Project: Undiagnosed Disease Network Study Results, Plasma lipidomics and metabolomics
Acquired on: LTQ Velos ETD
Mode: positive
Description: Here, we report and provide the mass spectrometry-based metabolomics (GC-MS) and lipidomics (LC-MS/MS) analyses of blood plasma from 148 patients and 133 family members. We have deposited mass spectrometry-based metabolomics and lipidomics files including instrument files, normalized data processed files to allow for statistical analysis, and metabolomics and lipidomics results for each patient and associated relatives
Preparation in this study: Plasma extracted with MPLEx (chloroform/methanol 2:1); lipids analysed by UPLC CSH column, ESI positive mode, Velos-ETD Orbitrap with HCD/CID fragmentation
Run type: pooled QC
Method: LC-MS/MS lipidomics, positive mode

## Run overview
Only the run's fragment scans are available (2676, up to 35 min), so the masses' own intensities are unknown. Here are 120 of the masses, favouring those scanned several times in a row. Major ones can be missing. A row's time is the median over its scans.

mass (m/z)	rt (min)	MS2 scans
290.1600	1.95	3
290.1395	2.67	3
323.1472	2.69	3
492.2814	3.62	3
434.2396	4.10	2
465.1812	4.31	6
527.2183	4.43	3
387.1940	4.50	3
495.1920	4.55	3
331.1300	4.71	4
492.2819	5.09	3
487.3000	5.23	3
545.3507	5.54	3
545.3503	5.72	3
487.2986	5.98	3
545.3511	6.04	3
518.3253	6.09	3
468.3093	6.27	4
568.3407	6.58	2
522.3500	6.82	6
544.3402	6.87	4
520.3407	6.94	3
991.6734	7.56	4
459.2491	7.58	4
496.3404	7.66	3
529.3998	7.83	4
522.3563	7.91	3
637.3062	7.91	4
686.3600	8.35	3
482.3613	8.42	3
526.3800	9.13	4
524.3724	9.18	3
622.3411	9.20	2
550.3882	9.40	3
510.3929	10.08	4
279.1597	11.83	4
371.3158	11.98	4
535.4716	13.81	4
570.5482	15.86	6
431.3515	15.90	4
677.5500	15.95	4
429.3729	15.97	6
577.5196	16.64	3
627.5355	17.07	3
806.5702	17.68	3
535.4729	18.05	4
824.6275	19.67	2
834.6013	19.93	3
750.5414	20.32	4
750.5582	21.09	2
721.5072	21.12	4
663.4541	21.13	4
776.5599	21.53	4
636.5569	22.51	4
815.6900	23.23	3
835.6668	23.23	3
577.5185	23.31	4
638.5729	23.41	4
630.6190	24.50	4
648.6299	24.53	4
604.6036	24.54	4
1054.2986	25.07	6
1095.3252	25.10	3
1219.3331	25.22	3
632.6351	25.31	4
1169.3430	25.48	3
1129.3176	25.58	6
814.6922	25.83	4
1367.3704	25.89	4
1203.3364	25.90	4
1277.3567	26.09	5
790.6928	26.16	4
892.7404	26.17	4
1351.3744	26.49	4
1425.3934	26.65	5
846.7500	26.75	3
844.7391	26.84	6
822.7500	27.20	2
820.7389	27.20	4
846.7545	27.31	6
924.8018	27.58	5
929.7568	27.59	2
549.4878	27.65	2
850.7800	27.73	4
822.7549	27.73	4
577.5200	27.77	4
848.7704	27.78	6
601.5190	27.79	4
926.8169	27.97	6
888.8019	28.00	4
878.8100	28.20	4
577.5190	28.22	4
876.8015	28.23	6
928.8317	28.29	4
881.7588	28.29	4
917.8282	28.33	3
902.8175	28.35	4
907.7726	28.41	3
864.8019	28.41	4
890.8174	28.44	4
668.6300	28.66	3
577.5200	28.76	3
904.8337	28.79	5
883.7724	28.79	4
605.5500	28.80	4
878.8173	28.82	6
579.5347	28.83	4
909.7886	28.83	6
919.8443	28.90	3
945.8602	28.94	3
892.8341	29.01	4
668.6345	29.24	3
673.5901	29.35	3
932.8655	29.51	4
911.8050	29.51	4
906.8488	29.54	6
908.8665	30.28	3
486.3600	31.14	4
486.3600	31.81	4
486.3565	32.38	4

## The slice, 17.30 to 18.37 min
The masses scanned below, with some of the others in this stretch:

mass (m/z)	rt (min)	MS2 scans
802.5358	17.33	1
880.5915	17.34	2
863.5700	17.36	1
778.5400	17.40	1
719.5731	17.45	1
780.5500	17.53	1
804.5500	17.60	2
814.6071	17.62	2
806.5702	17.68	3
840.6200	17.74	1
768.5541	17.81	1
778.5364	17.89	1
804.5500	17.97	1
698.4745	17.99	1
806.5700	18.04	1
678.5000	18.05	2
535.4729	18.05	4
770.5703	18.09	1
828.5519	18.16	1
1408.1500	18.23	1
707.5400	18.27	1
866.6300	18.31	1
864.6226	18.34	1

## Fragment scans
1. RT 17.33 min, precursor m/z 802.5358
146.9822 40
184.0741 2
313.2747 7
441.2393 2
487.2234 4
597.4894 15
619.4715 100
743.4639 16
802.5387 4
Ion C44H78NNaO8P+, likely [M+Na]+ of C44H78NO8P; structure open. Class: Glycerophospholipids.
Peaks: 802.5387 C44H78NNaO8P+ (precursor); 743.4639 C41H69NaO8P+ (loss of C3H9N); 487.2234 C25H37NaO6P+; 313.2747 C19H37O3+; 146.9822 C2H5NaO4P+

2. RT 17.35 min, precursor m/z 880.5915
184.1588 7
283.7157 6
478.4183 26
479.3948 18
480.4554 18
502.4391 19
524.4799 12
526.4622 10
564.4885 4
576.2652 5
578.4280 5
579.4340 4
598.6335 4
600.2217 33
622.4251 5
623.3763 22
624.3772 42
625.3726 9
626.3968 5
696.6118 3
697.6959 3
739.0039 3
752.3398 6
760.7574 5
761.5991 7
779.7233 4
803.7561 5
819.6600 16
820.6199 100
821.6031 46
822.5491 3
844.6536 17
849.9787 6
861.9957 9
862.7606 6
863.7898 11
Best ion formula, uncertain: C45H87NO13P+. This scan alone may not settle the call.

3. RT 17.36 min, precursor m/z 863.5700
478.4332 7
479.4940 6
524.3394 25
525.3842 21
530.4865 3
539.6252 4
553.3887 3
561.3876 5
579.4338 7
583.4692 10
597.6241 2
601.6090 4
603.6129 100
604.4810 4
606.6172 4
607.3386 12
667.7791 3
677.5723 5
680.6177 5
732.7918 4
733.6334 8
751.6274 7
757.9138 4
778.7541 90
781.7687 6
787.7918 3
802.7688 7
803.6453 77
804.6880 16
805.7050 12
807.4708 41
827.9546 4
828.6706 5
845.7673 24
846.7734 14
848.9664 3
Best ion formula, uncertain: C45H84O13P+. This scan alone may not settle the call. Much of the strong signal is not assigned to this ion.

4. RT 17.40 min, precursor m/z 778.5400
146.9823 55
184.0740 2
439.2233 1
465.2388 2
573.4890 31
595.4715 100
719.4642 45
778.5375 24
Best ion formula, uncertain: C42H78NNaO8P+. Class: Glycerophospholipids.
Peaks: 778.5375 C42H78NNaO8P+ (precursor); 719.4642 C39H69NaO8P+ (loss of C3H9N); 146.9823 C2H5NaO4P+

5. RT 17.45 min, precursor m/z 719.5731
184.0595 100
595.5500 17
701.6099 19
Best ion formula, uncertain: C39H80N2O7P+. This scan alone may not settle the call.

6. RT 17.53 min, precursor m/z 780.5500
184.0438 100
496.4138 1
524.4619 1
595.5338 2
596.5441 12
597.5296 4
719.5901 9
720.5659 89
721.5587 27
Likely the lipid PC 36:5 (C44H78NO8P, [M+H]+).

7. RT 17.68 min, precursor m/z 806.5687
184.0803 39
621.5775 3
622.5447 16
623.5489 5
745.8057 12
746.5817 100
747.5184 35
Best ion formula, uncertain: C46H81NO8P+. This scan alone may not settle the call.

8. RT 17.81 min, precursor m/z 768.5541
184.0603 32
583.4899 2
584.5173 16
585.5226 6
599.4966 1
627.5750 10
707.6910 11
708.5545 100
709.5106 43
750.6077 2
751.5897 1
Best ion formula, uncertain: C43H79NO8P+.

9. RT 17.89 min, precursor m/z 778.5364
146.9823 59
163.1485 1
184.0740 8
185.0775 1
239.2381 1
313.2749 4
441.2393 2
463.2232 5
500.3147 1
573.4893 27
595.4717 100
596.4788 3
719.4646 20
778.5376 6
Best ion formula, uncertain: C42H78NNaO8P+. Class: Glycerophospholipids.
Peaks: 778.5376 C42H78NNaO8P+ (precursor); 719.4646 C39H69NaO8P+ (loss of C3H9N); 463.2232 C23H37NaO6P+; 146.9823 C2H5NaO4P+

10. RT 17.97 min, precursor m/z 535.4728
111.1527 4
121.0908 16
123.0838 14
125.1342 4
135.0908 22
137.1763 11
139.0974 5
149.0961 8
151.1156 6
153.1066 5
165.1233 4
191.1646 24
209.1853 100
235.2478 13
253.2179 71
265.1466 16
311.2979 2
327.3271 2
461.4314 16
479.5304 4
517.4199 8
Best ion formula, uncertain: C34H63O4+. This scan alone may not settle the call.

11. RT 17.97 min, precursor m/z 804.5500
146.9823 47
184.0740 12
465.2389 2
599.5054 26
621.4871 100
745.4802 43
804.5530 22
Ion C44H80NNaO8P+, likely [M+Na]+ of C44H80NO8P; structure open.
Peaks: 804.5530 C44H80NNaO8P+ (precursor); 745.4802 C41H71NaO8P+ (loss of C3H9N); 599.5054 C39H67O4+; 146.9823 C2H5NaO4P+

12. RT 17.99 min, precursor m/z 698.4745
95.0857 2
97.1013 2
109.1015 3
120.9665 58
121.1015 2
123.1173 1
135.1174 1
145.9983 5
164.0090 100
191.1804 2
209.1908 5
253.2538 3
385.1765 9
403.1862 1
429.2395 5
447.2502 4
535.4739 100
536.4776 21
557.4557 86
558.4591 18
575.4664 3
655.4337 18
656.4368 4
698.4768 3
Ion C36H70NNaO8P+, likely [M+Na]+ of C36H70NO8P; structure open. Class: Glycerophospholipids.
Peaks: 698.4768 C36H70NNaO8P+ (precursor); 655.4337 C34H65NaO8P+ (loss of C2H5N); 557.4557 C34H62NaO4+; 535.4739 C34H63O4+; 385.1765 C17H31NaO6P+; 209.1908 C14H25O+; 164.0090 C2H8NNaO4P+; 145.9983 C2H6NNaO3P+

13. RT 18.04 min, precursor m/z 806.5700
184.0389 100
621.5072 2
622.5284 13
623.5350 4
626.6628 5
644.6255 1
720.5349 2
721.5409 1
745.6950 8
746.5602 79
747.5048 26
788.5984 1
Best ion formula, uncertain: C46H81NO8P+.

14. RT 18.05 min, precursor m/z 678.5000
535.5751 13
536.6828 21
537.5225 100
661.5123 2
Best ion formula, uncertain: C44H69ClNO2+. This scan alone may not settle the call.

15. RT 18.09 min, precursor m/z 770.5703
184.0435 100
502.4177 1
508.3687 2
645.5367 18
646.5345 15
Best ion formula, uncertain: C43H81NO8P+.
Peaks: 646.5345 C40H73NO3P+; 645.5367 C41H74O3P+

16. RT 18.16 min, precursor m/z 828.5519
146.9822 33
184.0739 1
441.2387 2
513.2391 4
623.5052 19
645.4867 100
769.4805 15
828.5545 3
Ion C46H80NNaO8P+, likely [M+Na]+ of C46H80NO8P; structure open. Class: Glycerophospholipids.
Peaks: 828.5545 C46H80NNaO8P+ (precursor); 769.4805 C43H71NaO8P+ (loss of C3H9N); 146.9822 C2H5NaO4P+

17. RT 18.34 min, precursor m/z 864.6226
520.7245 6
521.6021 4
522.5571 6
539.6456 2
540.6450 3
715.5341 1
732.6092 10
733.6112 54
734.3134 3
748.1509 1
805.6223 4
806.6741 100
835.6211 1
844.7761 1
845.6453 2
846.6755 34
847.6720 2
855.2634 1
Best ion formula, uncertain: C46H88NO13+. What was isolated is the M+2 isotope of that ion.

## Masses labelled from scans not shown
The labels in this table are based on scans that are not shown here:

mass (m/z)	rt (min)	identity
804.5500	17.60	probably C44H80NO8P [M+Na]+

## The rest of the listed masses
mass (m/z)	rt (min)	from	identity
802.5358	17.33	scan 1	probably C44H78NO8P [M+Na]+
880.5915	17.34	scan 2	tentatively C45H87NO13P+
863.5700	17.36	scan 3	tentatively C45H84O13P+ (the spectrum may be mixed)
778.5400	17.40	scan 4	tentatively C42H78NNaO8P+
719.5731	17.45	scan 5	tentatively C39H80N2O7P+
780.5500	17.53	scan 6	likely PC 36:5, C44H78NO8P [M+H]+
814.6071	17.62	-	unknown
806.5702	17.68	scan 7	tentatively C46H81NO8P+
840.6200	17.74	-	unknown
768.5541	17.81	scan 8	tentatively C43H79NO8P+
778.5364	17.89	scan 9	tentatively C42H78NNaO8P+
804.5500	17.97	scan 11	probably C44H80NO8P [M+Na]+
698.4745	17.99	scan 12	probably C36H70NO8P [M+Na]+
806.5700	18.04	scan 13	tentatively C46H81NO8P+
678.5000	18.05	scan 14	tentatively C44H69ClNO2+
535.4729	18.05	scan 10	tentatively C34H63O4+
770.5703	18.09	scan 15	tentatively C43H81NO8P+
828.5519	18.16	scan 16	probably C46H80NO8P [M+Na]+
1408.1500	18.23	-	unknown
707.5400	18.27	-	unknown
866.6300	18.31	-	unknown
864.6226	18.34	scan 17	perhaps an isotope peak of C46H88NO13+